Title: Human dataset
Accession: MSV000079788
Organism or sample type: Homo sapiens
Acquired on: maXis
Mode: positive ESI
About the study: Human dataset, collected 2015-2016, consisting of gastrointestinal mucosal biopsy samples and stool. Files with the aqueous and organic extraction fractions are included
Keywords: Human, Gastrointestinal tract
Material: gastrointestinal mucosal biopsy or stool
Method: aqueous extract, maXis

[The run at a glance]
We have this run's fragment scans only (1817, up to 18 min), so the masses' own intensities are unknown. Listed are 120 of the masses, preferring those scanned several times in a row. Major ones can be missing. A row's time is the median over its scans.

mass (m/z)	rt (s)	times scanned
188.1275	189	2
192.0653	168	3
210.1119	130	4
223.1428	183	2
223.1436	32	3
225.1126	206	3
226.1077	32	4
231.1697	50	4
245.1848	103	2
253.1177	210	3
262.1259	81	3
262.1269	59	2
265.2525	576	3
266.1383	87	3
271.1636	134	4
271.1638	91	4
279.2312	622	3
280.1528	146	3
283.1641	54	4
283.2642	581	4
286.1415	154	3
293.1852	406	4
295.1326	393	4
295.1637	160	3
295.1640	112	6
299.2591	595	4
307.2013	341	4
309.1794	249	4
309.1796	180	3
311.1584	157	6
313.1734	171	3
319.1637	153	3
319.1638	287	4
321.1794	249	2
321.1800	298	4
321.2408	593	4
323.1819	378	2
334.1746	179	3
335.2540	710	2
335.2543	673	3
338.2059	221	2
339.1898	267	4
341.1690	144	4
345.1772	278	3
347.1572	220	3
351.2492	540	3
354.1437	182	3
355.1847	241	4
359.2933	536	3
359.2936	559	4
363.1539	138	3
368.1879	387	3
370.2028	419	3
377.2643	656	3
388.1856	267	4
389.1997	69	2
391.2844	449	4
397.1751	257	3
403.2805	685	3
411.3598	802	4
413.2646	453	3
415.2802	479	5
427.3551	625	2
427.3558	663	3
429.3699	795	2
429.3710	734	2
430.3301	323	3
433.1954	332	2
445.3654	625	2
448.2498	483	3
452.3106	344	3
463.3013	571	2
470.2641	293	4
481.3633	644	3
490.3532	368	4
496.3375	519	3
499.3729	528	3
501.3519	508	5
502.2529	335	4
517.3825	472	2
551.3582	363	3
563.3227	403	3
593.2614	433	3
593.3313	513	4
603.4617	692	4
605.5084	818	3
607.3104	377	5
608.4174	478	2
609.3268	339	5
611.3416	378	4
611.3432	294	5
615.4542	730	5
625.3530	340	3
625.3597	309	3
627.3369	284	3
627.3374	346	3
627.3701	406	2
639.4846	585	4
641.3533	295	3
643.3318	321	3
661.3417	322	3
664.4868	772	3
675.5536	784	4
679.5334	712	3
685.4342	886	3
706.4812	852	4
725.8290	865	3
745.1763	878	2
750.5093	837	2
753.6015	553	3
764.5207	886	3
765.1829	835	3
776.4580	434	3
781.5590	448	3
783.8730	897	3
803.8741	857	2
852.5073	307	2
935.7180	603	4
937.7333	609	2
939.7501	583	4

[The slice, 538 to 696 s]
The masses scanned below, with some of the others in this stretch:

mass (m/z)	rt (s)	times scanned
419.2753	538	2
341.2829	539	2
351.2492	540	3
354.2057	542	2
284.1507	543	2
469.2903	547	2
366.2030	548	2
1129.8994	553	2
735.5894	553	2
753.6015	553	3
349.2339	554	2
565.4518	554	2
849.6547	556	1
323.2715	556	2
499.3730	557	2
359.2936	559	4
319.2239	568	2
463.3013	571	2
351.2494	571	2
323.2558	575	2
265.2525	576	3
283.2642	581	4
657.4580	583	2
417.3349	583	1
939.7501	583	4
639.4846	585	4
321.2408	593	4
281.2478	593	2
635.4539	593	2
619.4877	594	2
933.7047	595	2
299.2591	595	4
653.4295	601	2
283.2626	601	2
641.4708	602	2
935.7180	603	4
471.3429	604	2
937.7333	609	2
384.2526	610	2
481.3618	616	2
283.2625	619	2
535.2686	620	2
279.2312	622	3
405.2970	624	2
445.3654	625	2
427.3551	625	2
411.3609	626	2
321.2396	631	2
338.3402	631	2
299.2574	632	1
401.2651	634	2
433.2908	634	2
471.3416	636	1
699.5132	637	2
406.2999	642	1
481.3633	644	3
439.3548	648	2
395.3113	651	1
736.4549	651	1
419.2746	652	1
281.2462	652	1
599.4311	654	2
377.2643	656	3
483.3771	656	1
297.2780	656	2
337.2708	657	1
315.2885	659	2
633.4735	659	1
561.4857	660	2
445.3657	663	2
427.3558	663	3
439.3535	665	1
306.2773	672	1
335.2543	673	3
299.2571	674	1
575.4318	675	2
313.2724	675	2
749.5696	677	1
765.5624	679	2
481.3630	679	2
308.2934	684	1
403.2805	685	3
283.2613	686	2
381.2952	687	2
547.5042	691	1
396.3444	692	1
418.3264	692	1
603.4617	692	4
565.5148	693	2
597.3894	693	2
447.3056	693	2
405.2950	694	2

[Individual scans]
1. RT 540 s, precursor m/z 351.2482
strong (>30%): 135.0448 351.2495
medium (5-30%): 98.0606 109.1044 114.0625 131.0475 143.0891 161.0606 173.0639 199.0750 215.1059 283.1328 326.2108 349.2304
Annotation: Fragments with one fitting formula: 98.0606 C5H8NO+.

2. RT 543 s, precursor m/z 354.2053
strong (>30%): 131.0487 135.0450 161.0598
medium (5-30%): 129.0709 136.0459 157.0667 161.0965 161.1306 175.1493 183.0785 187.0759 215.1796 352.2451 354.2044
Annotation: Peaks explained: 215.1796 C16H23+, 187.0759 C12H11O2+, 161.0965 C11H13O+, 161.0598 C10H9O2+, 135.0450 C8H7O2+, 131.0487 C9H7O+. Ion formula probably C22H28NO3+.

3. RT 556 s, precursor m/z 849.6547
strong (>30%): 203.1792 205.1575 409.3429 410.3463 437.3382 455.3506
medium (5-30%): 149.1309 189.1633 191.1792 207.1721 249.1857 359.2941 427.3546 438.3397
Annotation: No annotation.

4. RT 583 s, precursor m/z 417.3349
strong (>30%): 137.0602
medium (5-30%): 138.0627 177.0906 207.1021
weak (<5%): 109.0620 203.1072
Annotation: Ion formula probably C27H45O3+.

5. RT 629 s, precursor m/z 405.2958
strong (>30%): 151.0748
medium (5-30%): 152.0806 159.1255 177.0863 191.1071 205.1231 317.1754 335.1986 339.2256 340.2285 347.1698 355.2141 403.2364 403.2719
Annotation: Ion formula probably C25H41O4+. This scan alone may not settle the call.
Structure candidates for C25H40O4 [M+H]+, most likely first:
  11'-Carboxy-gamma-chromanol, Cc1c(O)cc2c(c1C)OC(C)(CCCC(C)CCCC(C)CCC(=O)O)CC2, p=0.44
  not listed, p=0.56

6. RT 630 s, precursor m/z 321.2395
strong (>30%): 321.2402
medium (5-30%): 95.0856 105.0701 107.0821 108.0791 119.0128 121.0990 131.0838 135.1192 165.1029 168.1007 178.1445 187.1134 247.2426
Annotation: Ion formula probably C18H34NaO3+. Another ion of the same compound would help confirm this.

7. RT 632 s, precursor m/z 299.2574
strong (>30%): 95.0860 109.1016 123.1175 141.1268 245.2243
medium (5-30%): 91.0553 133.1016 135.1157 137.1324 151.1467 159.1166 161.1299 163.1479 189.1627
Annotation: Tentatively 10-Oxooctadecanoic acid, CCCCCCCCC(=O)CCCCCCCCC(=O)O (C18H34O3, [M+H]+).
Structure candidates for C18H34O3 [M+H]+, most likely first:
  10-Oxooctadecanoic acid, CCCCCCCCC(=O)CCCCCCCCC(=O)O, p=0.57
  FA 18:1+1O, CCCCCCCCC1OC1CCCCCCCC(=O)O, p=0.04
  not listed, p=0.39

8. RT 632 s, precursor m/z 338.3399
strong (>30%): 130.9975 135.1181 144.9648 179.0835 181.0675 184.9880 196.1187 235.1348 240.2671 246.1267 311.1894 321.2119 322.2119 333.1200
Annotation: Composition C22H44NO+; not identified further. This scan alone may not settle the call. Some main peaks are unassigned, so the spectrum may be mixed.

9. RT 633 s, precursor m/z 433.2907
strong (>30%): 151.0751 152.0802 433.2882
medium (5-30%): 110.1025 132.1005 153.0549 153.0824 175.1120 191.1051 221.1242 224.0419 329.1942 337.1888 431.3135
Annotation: Fragments with one fitting formula: 153.0549 C8H9O3+.

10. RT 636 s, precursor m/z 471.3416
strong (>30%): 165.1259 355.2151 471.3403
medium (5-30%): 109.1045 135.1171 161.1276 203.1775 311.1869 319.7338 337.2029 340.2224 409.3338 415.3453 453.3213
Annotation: Fragments with one fitting formula: 135.1171 C10H15+.

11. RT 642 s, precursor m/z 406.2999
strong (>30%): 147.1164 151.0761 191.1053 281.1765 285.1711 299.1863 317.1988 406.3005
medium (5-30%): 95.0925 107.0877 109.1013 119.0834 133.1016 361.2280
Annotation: Fragments with one fitting formula: 151.0761 C9H11O2+, 147.1164 C11H15+, 133.1016 C10H13+, 109.1013 C8H13+.

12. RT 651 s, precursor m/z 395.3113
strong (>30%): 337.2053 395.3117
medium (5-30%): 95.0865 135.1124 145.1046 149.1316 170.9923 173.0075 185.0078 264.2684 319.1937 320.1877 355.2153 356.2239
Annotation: Fragments with one fitting formula: 135.1124 C5H15N2O2+, 95.0865 C7H11+.

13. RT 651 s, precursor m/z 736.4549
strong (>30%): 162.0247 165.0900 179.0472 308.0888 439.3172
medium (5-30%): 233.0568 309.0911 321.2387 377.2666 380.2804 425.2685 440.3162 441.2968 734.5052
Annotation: C39H66N3O8S+; most likely C39H65N3O8S as [M+H]+. No structure assigned. This scan alone may not settle the call.

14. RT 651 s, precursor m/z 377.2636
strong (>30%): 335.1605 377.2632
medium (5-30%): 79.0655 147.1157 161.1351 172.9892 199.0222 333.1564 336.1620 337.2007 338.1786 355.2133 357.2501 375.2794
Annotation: No confident match or formula.

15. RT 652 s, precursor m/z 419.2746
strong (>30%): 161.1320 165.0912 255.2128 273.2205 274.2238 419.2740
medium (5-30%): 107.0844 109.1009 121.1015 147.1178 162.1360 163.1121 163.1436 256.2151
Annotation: Formula candidates: C20H39N2O7+ 0.15. Fragments with one fitting formula: 163.1436 C7H19N2O2+, 163.1121 C11H15O+, 161.1320 C12H17+, 121.1015 C9H13+, 109.1009 C8H13+.

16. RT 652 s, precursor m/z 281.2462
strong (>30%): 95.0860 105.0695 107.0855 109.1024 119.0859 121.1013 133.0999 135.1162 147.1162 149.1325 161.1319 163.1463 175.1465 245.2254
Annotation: Peaks explained: 147.1162 C11H15+, 105.0695 C8H9+. Composition C18H33O2+; not identified further.

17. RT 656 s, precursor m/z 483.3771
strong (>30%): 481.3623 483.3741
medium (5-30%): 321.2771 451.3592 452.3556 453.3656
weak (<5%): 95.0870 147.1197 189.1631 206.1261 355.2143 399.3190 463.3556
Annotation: Formula candidates: C27H51N2O5+ 0.26.

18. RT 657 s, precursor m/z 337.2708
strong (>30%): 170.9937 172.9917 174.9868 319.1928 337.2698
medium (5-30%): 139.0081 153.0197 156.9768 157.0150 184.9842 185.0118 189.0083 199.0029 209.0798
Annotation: Composition C19H38NaO3+; not identified further. Another ion of the same compound would help confirm this. Some main peaks are unassigned, so the spectrum may be mixed.

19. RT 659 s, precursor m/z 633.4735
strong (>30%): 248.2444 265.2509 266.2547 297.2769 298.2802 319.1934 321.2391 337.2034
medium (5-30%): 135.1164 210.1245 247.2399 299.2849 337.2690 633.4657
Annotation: Assigned ions: 337.2034 C16H33O5S+, 319.1934 C16H31O4S+, 297.2769 C19H37O2+, 265.2509 C18H33O+. Ion formula probably C35H69O7S+. Some main peaks are unassigned, so the spectrum may be mixed.

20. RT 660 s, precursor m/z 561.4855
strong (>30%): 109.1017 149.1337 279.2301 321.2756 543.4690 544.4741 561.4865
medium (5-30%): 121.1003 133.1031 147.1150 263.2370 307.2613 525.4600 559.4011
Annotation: Composition C36H65O4+; not identified further. This scan alone may not settle the call.

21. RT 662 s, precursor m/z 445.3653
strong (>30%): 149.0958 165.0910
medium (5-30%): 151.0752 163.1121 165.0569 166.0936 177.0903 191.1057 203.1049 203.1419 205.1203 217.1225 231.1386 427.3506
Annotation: Fragment formulas: 165.0910 C10H13O2+, 149.0958 C10H13O+. Ion formula probably C29H49O3+. Class: Prenol lipids.
Structure candidates for C29H48O3 [M+H]+, most likely first:
  Cc1c(C)c2c(c(C)c1O)CC(=O)C(C)(CCCC(C)CCCC(C)CCCC(C)C)O2, p=0.07
  Cc1c(C)c2c(c(C)c1O)CCC(C)(CCCC(C)CCCC(C)CCCC1(C)CO1)O2 (in silico), p=0.06
  Cc1c(C)c2c(c(C)c1O)CCC(C)(CCCC(C)CCCC(C)CCCC(C)C=O)O2 (in silico), p=0.05
  not listed, p=0.82

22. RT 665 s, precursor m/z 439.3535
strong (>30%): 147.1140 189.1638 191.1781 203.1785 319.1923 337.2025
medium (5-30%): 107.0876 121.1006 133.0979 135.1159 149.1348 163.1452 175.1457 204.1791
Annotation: Ion formula probably C30H47O2+. This scan alone may not settle the call. Some main peaks are unassigned, so the spectrum may be mixed.

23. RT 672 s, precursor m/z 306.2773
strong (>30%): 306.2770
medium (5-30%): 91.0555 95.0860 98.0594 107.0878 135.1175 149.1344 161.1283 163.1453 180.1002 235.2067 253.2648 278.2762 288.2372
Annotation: Fragment formulas: 235.2067 C16H27O+, 135.1175 C10H15+, 95.0860 C7H11+. Ion formula probably C20H36NO+.

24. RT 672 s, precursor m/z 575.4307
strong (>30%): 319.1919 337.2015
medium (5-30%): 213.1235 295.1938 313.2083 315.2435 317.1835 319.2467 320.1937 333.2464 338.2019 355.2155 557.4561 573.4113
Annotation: Peaks explained: 337.2015 C20H25N4O+, 319.1919 C20H23N4+. Ion formula probably C36H55N4O2+.

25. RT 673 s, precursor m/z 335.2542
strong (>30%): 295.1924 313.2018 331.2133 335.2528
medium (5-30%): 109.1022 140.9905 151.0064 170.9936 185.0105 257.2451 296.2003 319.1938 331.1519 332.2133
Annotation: Composition C19H36NaO3+; not identified further. Another ion of the same compound would help confirm this. Some main peaks are unassigned, so the spectrum may be mixed.

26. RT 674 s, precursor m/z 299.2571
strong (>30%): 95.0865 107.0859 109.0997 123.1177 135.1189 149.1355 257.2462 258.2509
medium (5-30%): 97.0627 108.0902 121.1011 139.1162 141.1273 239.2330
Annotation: Peaks explained: 257.2462 C16H33O2+, 141.1273 C9H17O+, 123.1177 C9H15+, 121.1011 C9H13+, 107.0859 C8H11+, 95.0865 C7H11+. Composition C18H35O3+; not identified further.

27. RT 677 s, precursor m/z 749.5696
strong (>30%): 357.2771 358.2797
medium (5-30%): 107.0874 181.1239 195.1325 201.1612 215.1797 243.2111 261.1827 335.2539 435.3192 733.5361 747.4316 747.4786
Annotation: Ion formula probably C48H77O6+. This scan alone may not settle the call.

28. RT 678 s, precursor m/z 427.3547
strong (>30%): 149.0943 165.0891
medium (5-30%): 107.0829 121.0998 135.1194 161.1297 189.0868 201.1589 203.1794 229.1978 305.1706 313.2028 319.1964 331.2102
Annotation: Not annotated.

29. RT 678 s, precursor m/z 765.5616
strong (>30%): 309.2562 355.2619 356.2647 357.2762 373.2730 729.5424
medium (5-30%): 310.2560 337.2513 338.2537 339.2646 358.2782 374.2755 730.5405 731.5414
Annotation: Fragments: 729.5424 C48H73O5+, 357.2762 C24H37O2+, 355.2619 C24H35O2+. Ion formula probably C48H77O7+.
Structure candidates for C48H76O7 [M+H]+, most likely first:
  CC(CCC(=O)OC1CCC2(C)C(CCC3C2CC(O)C2(C)C(C(C)CCC(=O)O)CCC32)C1)C1CCC2C3CCC4CC(O)CCC4(C)C3CC(=O)C12C, p=0.24
  not listed, p=0.76

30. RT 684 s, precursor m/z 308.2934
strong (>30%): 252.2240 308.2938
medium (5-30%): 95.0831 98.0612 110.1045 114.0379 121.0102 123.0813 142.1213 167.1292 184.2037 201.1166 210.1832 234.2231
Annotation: Composition C20H38NO+; not identified further. This scan alone may not settle the call.

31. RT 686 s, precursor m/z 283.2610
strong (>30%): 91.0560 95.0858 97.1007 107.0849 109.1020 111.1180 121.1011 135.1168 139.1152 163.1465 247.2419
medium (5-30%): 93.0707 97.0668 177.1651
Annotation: Composition C18H35O2+; not identified further. This scan alone may not settle the call.

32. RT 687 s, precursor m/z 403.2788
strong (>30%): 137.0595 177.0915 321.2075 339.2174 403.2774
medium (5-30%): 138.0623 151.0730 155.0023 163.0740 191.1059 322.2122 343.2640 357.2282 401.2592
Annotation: Formula candidates: C20H39N2O6+ 0.34.

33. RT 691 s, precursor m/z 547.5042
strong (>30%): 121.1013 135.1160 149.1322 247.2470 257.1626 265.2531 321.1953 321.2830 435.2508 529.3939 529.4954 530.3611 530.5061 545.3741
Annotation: Ion formula probably C36H67O3+. Another ion of the same compound would help confirm this. Some main peaks are unassigned, so the spectrum may be mixed.

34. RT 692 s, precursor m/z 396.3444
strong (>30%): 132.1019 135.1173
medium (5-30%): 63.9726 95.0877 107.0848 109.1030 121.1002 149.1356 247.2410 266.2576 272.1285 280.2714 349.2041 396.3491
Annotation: Assigned product ions: 135.1173 C10H15+, 132.1019 C6H14NO2+, 121.1002 C9H13+, 107.0848 C8H11+. Ion formula probably C24H46NO3+. Some main peaks are unassigned, so the spectrum may be mixed.

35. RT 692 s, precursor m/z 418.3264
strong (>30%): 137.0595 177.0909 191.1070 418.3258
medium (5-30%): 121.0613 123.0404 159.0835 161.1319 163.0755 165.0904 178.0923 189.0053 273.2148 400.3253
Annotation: Ion formula probably C24H45NNaO3+. Another ion of the same compound would help confirm this.

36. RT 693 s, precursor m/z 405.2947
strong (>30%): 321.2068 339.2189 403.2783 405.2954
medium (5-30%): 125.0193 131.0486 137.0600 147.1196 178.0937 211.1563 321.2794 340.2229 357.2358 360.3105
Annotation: No annotation.

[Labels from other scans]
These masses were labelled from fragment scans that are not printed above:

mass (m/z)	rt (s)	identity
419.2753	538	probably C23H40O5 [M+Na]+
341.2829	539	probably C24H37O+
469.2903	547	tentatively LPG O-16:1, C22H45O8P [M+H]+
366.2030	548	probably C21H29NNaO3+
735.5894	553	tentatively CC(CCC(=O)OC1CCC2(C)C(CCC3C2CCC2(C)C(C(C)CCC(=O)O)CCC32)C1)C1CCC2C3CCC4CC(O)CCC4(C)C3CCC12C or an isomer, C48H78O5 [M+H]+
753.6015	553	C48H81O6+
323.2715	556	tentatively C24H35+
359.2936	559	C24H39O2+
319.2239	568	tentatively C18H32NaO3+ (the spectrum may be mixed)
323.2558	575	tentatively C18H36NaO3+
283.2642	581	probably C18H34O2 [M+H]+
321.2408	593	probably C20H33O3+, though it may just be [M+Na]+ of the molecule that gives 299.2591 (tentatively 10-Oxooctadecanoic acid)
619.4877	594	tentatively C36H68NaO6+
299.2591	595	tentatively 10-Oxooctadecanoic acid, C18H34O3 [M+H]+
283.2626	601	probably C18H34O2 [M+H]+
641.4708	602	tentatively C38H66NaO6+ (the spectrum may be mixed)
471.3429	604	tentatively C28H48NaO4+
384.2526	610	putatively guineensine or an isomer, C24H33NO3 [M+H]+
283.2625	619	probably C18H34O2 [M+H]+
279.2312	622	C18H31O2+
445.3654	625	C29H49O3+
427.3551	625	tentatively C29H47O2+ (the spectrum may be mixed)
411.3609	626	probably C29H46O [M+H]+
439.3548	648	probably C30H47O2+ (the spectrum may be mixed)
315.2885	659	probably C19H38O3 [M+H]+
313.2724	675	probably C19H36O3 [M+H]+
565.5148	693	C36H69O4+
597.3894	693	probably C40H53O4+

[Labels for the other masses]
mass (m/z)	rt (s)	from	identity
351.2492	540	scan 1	unassigned
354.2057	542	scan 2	tentatively C22H28NO3+
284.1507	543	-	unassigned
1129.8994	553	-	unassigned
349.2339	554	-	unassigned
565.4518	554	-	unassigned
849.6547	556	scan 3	unassigned
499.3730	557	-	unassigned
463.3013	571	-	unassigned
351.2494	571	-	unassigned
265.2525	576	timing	probably [M+H-H2O]+ of the molecule that gives 283.2642 (C18H34O2)
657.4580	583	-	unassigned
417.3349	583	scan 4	tentatively C27H45O3+
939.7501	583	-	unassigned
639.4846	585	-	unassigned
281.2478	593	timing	probably [M+H-H2O]+ of the molecule that gives 299.2591 (tentatively 10-Oxooctadecanoic acid)
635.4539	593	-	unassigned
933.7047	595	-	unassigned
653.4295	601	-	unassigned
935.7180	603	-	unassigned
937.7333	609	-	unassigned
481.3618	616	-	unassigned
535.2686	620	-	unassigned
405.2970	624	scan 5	tentatively C25H41O4+
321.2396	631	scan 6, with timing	probably [M+Na]+ of the molecule that gives 299.2574 (tentatively 10-Oxooctadecanoic acid)
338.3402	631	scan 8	probably C22H44NO+ (the spectrum may be mixed)
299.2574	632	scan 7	tentatively 10-Oxooctadecanoic acid, C18H34O3 [M+H]+
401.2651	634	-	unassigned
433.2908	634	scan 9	unassigned
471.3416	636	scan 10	unassigned
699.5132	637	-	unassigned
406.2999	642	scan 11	unassigned
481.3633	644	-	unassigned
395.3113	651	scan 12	unassigned
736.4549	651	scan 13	probably C39H65N3O8S [M+H]+
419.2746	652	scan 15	unassigned
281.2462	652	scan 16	C18H33O2+
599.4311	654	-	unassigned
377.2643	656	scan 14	unassigned
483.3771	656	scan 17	unassigned
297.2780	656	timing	probably [M+H-H2O]+ of the molecule that gives 315.2885 (C19H38O3)
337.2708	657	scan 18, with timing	probably [M+Na]+ of the molecule that gives 315.2885 (C19H38O3)
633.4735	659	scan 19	tentatively C35H69O7S+ (the spectrum may be mixed)
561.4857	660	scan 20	probably C36H65O4+
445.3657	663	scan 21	tentatively C29H49O3+
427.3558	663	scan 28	unassigned
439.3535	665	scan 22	tentatively C30H47O2+ (the spectrum may be mixed)
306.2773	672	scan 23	tentatively C20H36NO+
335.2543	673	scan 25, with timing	probably [M+Na]+ of the molecule that gives 313.2724 (C19H36O3)
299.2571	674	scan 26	probably C18H35O3+
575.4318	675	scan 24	tentatively C36H55N4O2+
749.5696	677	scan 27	tentatively C48H77O6+
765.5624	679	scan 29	tentatively C48H77O7+
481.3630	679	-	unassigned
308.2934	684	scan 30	probably C20H38NO+
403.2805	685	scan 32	unassigned
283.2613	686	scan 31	probably C18H35O2+
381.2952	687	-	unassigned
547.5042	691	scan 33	tentatively C36H67O3+ (the spectrum may be mixed)
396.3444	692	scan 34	tentatively C24H46NO3+ (the spectrum may be mixed)
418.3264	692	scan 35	tentatively C24H45NNaO3+
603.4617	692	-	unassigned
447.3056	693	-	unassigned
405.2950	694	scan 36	unassigned

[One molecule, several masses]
- At 581 s, 2 masses probably come from one molecule, C18H34O2: 283.2642 [M+H]+ and 265.2525 [M+H-H2O]+.
- At 595 s, 2 masses probably come from one molecule, tentatively 10-Oxooctadecanoic acid (C18H34O3): 299.2591 [M+H]+ and 281.2478 [M+H-H2O]+.
- At 632 s, 2 masses probably come from one molecule, tentatively 10-Oxooctadecanoic acid (C18H34O3): 299.2574 [M+H]+ and 321.2396 [M+Na]+.
- At 659 s, 3 masses probably come from one molecule, C19H38O3: 315.2885 [M+H]+, 337.2708 [M+Na]+ and 297.2780 [M+H-H2O]+.
- At 675 s, 2 masses probably come from one molecule, C19H36O3: 313.2724 [M+H]+ and 335.2543 [M+Na]+.